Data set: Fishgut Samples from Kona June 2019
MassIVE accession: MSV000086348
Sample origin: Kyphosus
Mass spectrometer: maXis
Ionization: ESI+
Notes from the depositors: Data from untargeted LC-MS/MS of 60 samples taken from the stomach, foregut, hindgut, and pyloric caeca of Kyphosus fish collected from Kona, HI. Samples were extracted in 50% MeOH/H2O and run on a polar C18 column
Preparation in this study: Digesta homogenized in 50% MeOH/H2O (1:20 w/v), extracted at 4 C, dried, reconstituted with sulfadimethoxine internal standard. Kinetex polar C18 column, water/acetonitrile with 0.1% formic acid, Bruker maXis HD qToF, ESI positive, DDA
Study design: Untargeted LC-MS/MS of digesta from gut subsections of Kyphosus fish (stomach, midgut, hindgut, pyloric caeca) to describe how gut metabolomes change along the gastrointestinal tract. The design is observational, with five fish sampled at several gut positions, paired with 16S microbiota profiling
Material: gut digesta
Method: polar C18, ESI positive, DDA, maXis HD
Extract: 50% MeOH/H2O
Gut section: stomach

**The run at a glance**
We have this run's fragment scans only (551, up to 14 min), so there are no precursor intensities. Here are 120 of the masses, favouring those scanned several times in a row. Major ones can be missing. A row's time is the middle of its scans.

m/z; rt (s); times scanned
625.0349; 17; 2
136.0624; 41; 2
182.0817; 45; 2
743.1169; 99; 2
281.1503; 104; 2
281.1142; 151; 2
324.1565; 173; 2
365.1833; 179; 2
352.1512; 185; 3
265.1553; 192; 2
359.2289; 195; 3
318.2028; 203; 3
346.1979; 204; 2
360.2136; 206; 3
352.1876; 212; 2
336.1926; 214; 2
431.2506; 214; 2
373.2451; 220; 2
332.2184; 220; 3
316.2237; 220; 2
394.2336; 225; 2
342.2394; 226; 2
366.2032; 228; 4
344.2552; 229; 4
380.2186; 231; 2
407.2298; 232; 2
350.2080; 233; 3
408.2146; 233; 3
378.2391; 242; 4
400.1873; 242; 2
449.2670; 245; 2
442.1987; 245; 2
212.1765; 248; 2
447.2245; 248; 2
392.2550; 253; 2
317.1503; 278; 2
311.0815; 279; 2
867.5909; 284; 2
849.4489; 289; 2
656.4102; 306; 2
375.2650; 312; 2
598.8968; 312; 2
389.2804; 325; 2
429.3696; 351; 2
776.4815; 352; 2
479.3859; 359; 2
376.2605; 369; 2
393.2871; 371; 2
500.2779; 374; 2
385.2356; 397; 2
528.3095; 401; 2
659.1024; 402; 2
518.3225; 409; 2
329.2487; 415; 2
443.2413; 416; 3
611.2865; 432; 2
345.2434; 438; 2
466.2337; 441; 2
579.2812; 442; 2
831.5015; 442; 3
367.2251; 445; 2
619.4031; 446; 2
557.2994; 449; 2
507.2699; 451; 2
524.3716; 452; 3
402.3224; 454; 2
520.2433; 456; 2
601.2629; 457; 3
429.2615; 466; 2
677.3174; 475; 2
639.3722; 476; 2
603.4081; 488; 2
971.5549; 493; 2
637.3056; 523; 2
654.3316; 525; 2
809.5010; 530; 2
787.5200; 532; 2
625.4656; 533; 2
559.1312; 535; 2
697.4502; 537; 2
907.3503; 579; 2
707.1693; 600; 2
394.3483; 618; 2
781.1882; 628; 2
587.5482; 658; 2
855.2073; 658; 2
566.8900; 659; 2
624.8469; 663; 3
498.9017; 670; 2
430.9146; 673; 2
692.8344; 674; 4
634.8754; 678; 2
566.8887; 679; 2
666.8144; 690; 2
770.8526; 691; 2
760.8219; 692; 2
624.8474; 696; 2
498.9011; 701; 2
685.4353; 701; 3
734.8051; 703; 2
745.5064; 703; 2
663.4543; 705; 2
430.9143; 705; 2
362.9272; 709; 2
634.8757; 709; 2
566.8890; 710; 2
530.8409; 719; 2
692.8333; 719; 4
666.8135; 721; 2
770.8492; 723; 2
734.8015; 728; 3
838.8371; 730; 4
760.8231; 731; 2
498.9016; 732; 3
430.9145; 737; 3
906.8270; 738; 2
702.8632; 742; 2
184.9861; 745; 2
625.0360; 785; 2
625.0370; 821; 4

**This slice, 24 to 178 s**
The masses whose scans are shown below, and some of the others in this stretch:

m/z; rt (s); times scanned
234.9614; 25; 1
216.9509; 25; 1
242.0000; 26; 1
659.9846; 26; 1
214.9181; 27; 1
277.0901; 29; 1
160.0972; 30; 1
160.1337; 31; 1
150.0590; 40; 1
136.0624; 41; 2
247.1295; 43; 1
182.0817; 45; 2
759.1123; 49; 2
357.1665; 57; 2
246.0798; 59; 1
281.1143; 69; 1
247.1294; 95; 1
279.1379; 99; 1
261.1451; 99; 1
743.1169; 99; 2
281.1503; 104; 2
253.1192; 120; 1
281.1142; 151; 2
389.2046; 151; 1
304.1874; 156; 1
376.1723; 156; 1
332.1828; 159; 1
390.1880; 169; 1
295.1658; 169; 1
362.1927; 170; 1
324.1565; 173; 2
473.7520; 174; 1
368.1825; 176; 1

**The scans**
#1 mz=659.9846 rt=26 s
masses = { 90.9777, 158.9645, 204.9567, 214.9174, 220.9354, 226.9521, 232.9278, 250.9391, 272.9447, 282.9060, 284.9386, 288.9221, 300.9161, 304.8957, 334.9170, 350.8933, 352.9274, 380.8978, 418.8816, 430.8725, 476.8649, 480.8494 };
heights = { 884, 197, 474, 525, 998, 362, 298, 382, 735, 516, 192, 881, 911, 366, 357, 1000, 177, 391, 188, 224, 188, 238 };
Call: Likely inorganic or metal-containing ion.

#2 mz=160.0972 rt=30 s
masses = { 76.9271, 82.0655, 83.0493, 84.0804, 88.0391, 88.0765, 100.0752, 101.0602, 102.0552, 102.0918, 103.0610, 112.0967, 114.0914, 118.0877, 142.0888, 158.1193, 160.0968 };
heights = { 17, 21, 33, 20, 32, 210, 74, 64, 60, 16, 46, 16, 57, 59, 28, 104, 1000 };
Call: Likely formula C7H13NO3 ([M+H]+, ion C7H14NO3+).
Peak assignments: 82.0655 = C5H8N+; 83.0493 = C5H7O+; 84.0804 = C5H10N+; 88.0391 = C3H6NO2+; 88.0765 = C4H10NO+; 100.0752 = C5H10NO+; 101.0602 = C5H9O2+; 102.0552 = C4H8NO2+; 102.0918 = C5H12NO+; 114.0914 = C6H12NO+; 160.0968 = precursor

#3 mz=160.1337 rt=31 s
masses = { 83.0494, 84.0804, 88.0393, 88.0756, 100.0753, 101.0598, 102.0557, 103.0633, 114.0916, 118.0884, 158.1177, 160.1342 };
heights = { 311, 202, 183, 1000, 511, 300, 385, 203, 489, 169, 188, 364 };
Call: Ion formula C8H18NO2+; adduct and structure open.
Peak assignments: 83.0494 = C5H7O+; 84.0804 = C5H10N+; 88.0393 = C3H6NO2+; 88.0756 = C4H10NO+; 100.0753 = C5H10NO+; 101.0598 = C5H9O2+; 102.0557 = C4H8NO2+; 114.0916 = C6H12NO+; 160.1342 = precursor

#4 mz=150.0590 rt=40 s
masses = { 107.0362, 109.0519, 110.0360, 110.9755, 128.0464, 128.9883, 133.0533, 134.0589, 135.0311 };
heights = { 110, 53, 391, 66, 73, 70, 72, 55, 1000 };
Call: Best ion formula, uncertain: C5H12NO2S+. A better scan would help confirm this. Much of the strong signal is not assigned to this ion.

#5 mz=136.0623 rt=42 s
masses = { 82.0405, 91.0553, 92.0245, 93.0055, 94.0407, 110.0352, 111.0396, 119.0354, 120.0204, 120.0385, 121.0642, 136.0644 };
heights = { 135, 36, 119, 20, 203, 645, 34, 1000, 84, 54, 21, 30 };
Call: Ion formula C5H6N5+; adduct and structure open.
Peak assignments: 82.0405 = C3H4N3+; 92.0245 = C4H2N3+; 94.0407 = C4H4N3+; 119.0354 = C5H3N4+

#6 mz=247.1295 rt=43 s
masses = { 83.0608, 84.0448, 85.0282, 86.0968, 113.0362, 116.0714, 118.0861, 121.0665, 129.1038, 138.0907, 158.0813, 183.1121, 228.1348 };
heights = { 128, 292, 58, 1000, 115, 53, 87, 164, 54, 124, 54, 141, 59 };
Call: Likely formula C10H18N2O5 ([M+H]+, ion C10H19N2O5+). Likely class: Carboxylic acids and derivatives.
Ranked candidates for C10H18N2O5 [M+H]+: beta-Aspartylleucine, CC(C)CC(NC(=O)CC(N)C(=O)O)C(=O)O 0.07; Ile-Asp, CCC(C)C(N)C(=O)NC(CC(=O)O)C(=O)O 0.04; Leu-Asp, CC(C)CC(N)C(=O)NC(CC(=O)O)C(=O)O 0.03; other 0.86
Peak assignments: 83.0608 = C4H7N2+; 84.0448 = C4H6NO+; 85.0282 = C4H5O2+; 86.0968 = C5H12N+; 116.0714 = C5H10NO2+; 118.0861 = C5H12NO2+; 158.0813 = C7H12NO3+

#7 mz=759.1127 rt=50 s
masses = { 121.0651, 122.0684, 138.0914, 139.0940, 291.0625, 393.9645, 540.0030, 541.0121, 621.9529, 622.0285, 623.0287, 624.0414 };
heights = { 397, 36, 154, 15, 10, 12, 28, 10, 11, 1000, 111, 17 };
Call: By mass alone: 138.0914 C8H12NO+, 121.0651 C8H9O+.

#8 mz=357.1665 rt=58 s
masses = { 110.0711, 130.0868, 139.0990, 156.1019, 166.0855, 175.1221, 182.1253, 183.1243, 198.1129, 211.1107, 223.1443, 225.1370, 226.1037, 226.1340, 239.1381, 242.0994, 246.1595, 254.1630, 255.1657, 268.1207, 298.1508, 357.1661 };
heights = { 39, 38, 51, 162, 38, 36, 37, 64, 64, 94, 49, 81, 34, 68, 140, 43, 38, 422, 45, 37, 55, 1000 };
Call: By mass alone: 130.0868 C6H12NO2+, 110.0711 C5H8N3+.

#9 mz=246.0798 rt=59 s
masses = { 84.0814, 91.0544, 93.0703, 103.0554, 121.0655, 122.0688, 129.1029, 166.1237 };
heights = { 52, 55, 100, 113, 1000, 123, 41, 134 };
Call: Likely formula C10H15NO4S ([M+H]+, ion C10H16NO4S+).
Ranked candidates for C10H15NO4S [M+H]+: CN(C)CCc1ccc(OS(=O)(=O)O)cc1 (in silico) 0.22; other 0.78
Peak assignments: 84.0814 = C5H10N+; 91.0544 = C7H7+; 93.0703 = C7H9+; 103.0554 = C8H7+; 121.0655 = C8H9O+; 166.1237 = C10H16NO+

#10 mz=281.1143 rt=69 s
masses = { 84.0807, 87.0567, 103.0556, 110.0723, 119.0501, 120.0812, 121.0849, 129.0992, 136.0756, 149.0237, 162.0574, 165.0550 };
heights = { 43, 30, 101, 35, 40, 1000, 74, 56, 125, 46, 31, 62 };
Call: [M+H]+ of C13H16N2O5; probably H-phe-asp-oh, NC(Cc1ccccc1)C(=O)NC(CC(=O)O)C(=O)O or a near isomer. Likely class: Carboxylic acids and derivatives.
Peak assignments: 84.0807 = C5H10N+; 120.0812 = C8H10N+; 136.0756 = C8H10NO+; 149.0237 = C8H5O3+; 165.0550 = C9H9O3+

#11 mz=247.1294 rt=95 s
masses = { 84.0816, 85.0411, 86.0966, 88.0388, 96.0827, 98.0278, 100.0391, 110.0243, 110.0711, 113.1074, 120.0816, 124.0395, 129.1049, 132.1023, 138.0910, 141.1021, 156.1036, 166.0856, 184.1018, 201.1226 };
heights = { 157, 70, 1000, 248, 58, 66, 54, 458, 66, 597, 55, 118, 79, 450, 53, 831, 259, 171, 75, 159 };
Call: Tentatively aspartylleucine, CC(C)CC(NC(=O)C(N)CC(=O)O)C(=O)O or a related isomer (C10H18N2O5, [M+H]+).
Peak assignments: 84.0816 = C5H10N+; 86.0966 = C5H12N+; 88.0388 = C3H6NO2+; 100.0391 = C4H6NO2+; 110.0243 = C5H4NO2+; 113.1074 = C6H13N2+; 120.0816 = C8H10N+; 124.0395 = C6H6NO2+; 132.1023 = C6H14NO2+; 138.0910 = C8H12NO+; 141.1021 = C7H13N2O+

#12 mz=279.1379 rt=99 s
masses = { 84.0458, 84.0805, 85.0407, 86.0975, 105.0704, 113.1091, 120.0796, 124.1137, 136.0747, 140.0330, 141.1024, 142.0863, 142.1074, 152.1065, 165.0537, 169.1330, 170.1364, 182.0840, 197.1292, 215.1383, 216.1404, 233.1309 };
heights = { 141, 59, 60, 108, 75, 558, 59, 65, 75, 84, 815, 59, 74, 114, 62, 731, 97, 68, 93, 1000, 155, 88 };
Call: By mass alone: 142.0863 C7H12NO2+, 141.1024 C7H13N2O+, 105.0704 C8H9+, 84.0805 C5H10N+.

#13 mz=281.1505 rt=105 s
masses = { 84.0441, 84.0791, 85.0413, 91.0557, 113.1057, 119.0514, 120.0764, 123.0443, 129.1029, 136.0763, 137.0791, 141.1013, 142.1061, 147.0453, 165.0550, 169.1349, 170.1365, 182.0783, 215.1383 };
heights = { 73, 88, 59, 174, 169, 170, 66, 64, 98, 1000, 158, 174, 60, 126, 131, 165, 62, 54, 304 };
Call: Likely formula C14H20N2O4 ([M+H]+, ion C14H21N2O4+).
Ranked candidates for C14H20N2O4 [M+H]+: 2-(5-aminopentanoylamino)-3-(4-hydroxyphenyl)propanoic acid, NCCCCC(=O)NC(Cc1ccc(O)cc1)C(=O)O 0.14; 2-(3-aminopentanoylamino)-3-(4-hydroxyphenyl)propanoic acid, CCC(N)CC(=O)NC(Cc1ccc(O)cc1)C(=O)O 0.03; 2-(4-aminopentanoylamino)-3-(4-hydroxyphenyl)propanoic acid, CC(N)CCC(=O)NC(Cc1ccc(O)cc1)C(=O)O 0.03; CC(C)(N)CC(=O)NC(Cc1ccc(O)cc1)C(=O)O 0.03; other 0.77
Peak assignments: 84.0441 = C4H6NO+; 123.0443 = C7H7O2+; 129.1029 = C6H13N2O+; 136.0763 = C8H10NO+; 147.0453 = C9H7O2+; 165.0550 = C9H9O3+; 169.1349 = C9H17N2O+

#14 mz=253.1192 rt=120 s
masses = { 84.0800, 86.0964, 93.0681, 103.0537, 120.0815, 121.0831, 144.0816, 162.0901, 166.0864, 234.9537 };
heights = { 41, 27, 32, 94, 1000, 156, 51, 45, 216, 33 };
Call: Tentatively Ser-phe, NC(CO)C(=O)NC(Cc1ccccc1)C(=O)O or a related isomer (C12H16N2O4, [M+H]+).
Peak assignments: 84.0800 = C5H10N+; 103.0537 = C8H7+; 120.0815 = C8H10N+; 144.0816 = C10H10N+; 166.0864 = C9H12NO2+

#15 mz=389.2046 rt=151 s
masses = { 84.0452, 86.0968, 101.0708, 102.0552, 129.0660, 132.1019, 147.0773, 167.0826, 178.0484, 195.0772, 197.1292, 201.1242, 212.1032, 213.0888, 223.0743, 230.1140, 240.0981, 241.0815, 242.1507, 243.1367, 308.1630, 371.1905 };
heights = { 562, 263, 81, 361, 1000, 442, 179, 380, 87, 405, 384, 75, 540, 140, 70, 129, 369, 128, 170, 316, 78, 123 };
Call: Tentatively Glu-Gln-Leu, CC(C)CC(NC(=O)C(CCC(N)=O)NC(=O)C(N)CCC(=O)O)C(=O)O or a related isomer (C16H28N4O7, [M+H]+).
Ranked candidates for C16H28N4O7 [M+H]+: Glu-Gln-Leu, CC(C)CC(NC(=O)C(CCC(N)=O)NC(=O)C(N)CCC(=O)O)C(=O)O 0.24; Glu-Gln-Ile, CCC(C)C(NC(=O)C(CCC(N)=O)NC(=O)C(N)CCC(=O)O)C(=O)O 0.06; Gln-Glu-Leu, CC(C)CC(NC(=O)C(CCC(=O)O)NC(=O)C(N)CCC(N)=O)C(=O)O 0.03; other 0.67
Peak assignments: 84.0452 = C4H6NO+; 86.0968 = C5H12N+; 101.0708 = C4H9N2O+; 102.0552 = C4H8NO2+; 129.0660 = C5H9N2O2+; 132.1019 = C6H14NO2+; 147.0773 = C5H11N2O3+; 167.0826 = C8H11N2O2+; 195.0772 = C9H11N2O3+; 197.1292 = C10H17N2O2+; 201.1242 = C9H17N2O3+; 212.1032 = C9H14N3O3+; 230.1140 = C9H16N3O4+; 240.0981 = C10H14N3O4+; 242.1507 = C11H20N3O3+; 243.1367 = C14H17N3O+•

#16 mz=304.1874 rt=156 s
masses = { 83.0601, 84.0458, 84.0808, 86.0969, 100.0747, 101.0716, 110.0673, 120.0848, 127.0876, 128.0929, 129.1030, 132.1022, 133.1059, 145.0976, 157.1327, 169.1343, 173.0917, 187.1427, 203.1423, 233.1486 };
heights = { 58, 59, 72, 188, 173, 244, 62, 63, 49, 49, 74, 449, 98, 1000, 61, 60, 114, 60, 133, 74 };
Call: Likely formula C13H25N3O5 ([M+H]+, ion C13H26N3O5+).
Ranked candidates for C13H25N3O5 [M+H]+: Thr-Ala-Leu, CC(C)CC(NC(=O)C(C)NC(=O)C(N)C(C)O)C(=O)O 0.10; Thr-Ala-Ile, CCC(C)C(NC(=O)C(C)NC(=O)C(N)C(C)O)C(=O)O 0.10; other 0.80
Peak assignments: 83.0601 = C4H7N2+; 84.0808 = C5H10N+; 86.0969 = C5H12N+; 101.0716 = C4H9N2O+; 127.0876 = C6H11N2O+; 129.1030 = C6H13N2O+; 132.1022 = C6H14NO2+; 145.0976 = C6H13N2O2+; 169.1343 = C9H17N2O+; 173.0917 = C7H13N2O3+; 203.1423 = C12H17N3+•

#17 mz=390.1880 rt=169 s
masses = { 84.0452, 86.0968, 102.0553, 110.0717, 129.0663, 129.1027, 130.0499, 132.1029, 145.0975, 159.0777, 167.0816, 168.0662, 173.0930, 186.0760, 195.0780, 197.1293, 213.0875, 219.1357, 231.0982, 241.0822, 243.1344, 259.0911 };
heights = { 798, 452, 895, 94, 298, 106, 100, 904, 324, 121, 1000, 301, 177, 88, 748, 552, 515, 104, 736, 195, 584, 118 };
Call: Tentatively Glu-Glu-Ile, CCC(C)C(NC(=O)C(CCC(=O)O)NC(=O)C(N)CCC(=O)O)C(=O)O or a related isomer (C16H27N3O8, [M+H]+).
Peak assignments: 84.0452 = C4H6NO+; 86.0968 = C5H12N+; 102.0553 = C4H8NO2+; 110.0717 = C5H8N3+; 129.0663 = C5H9N2O2+; 129.1027 = C6H13N2O+; 130.0499 = C5H8NO3+; 132.1029 = C6H14NO2+; 145.0975 = C6H13N2O2+; 159.0777 = C6H11N2O3+; 167.0816 = C8H11N2O2+; 168.0662 = C8H10NO3+; 173.0930 = C7H13N2O3+; 186.0760 = C8H12NO4+; 195.0780 = C9H11N2O3+; 197.1293 = C10H17N2O2+; 213.0875 = C9H13N2O4+; 231.0982 = C9H15N2O5+; 241.0822 = C10H13N2O5+; 243.1344 = C11H19N2O4+

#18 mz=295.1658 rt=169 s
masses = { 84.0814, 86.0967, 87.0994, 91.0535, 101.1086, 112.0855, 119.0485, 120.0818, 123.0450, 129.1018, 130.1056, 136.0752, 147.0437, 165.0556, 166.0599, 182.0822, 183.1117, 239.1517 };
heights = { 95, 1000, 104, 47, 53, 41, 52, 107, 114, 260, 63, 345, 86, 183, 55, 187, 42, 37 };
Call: Tentatively H-Leu-Tyr-OH, CC(C)CC(N)C(=O)NC(Cc1ccc(O)cc1)C(=O)O or a related isomer (C15H22N2O4, [M+H]+).
Peak assignments: 84.0814 = C5H10N+; 86.0967 = C5H12N+; 101.1086 = C5H13N2+; 119.0485 = C8H7O+; 120.0818 = C8H10N+; 123.0450 = C7H7O2+; 129.1018 = C6H13N2O+; 136.0752 = C8H10NO+; 147.0437 = C9H7O2+; 165.0556 = C9H9O3+; 182.0822 = C9H12NO3+

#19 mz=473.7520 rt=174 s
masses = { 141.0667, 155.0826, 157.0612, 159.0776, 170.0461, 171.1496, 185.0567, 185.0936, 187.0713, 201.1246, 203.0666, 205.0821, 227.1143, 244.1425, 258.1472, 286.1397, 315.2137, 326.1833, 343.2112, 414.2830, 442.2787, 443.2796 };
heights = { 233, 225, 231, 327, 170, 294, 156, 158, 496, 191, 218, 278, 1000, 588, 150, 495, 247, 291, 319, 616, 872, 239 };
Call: By mass alone: 171.1496 C9H19N2O+, 157.0612 C6H9N2O3+, 141.0667 C6H9N2O2+.

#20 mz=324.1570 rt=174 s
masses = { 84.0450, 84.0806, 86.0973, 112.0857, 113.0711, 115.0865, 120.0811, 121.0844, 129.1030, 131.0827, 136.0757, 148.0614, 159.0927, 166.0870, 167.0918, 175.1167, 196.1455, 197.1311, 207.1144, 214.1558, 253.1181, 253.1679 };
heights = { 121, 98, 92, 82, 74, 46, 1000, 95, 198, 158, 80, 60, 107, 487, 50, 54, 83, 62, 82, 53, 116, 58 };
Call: [M+H]+ of C15H21N3O5; probably Ala-Ser-Phe, CC(N)C(=O)NC(CO)C(=O)NC(Cc1ccccc1)C(=O)O or a near isomer.
Peak assignments: 84.0450 = C4H6NO+; 84.0806 = C5H10N+; 86.0973 = C5H12N+; 113.0711 = C5H9N2O+; 115.0865 = C5H11N2O+; 120.0811 = C8H10N+; 129.1030 = C6H13N2O+; 131.0827 = C5H11N2O2+; 136.0757 = C8H10NO+; 148.0614 = C5H10NO4+; 159.0927 = C10H11N2+; 166.0870 = C9H12NO2+; 196.1455 = C10H18N3O+; 207.1144 = C11H15N2O2+; 253.1181 = C12H17N2O4+

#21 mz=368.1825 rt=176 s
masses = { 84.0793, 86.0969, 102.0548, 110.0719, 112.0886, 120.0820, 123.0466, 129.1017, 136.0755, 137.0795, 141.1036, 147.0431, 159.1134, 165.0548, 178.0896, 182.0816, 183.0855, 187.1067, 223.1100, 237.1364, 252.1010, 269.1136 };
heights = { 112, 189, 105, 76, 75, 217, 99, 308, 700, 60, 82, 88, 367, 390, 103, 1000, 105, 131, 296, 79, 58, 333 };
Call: Tentatively Val-Ser-Tyr, CC(C)C(N)C(=O)NC(CO)C(=O)NC(Cc1ccc(O)cc1)C(=O)O or a related isomer (C17H25N3O6, [M+H]+).
Peak assignments: 86.0969 = C5H12N+; 102.0548 = C4H8NO2+; 110.0719 = C5H8N3+; 120.0820 = C8H10N+; 129.1017 = C6H13N2O+; 136.0755 = C8H10NO+; 141.1036 = C7H13N2O+; 159.1134 = C7H15N2O2+; 165.0548 = C9H9O3+; 182.0816 = C9H12NO3+; 269.1136 = C12H17N2O5+

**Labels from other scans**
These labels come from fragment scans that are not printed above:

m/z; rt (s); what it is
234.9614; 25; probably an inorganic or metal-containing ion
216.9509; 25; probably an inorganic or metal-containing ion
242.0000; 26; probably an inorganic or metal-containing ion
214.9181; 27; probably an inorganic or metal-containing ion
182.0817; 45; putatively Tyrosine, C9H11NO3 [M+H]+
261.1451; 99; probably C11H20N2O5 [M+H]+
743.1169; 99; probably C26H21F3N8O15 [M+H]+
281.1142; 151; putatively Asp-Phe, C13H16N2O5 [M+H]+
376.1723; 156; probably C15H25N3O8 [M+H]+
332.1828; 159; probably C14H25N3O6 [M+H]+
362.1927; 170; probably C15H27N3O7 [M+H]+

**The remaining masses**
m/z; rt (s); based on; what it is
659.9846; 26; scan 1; probably an inorganic or metal-containing ion
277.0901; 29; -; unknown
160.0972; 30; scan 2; probably C7H13NO3 [M+H]+
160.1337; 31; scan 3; C8H18NO2+
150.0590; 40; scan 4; tentatively C5H12NO2S+ (the spectrum may be mixed)
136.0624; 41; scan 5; C5H6N5+
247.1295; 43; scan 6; probably C10H18N2O5 [M+H]+
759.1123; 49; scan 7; unknown
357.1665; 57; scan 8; unknown
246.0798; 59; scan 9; probably C10H15NO4S [M+H]+
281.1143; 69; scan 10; likely H-phe-asp-oh or an isomer, C13H16N2O5 [M+H]+
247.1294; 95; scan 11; tentatively aspartylleucine or an isomer, C10H18N2O5 [M+H]+
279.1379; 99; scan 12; unknown
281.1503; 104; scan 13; probably C14H20N2O4 [M+H]+
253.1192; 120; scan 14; tentatively Ser-phe or an isomer, C12H16N2O4 [M+H]+
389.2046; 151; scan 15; tentatively Glu-Gln-Leu or an isomer, C16H28N4O7 [M+H]+
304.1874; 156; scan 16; probably C13H25N3O5 [M+H]+
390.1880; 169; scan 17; tentatively Glu-Glu-Ile or an isomer, C16H27N3O8 [M+H]+
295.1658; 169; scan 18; tentatively H-Leu-Tyr-OH or an isomer, C15H22N2O4 [M+H]+
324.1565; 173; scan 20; likely Ala-Ser-Phe or an isomer, C15H21N3O5 [M+H]+
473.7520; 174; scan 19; unknown
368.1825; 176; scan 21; tentatively Val-Ser-Tyr or an isomer, C17H25N3O6 [M+H]+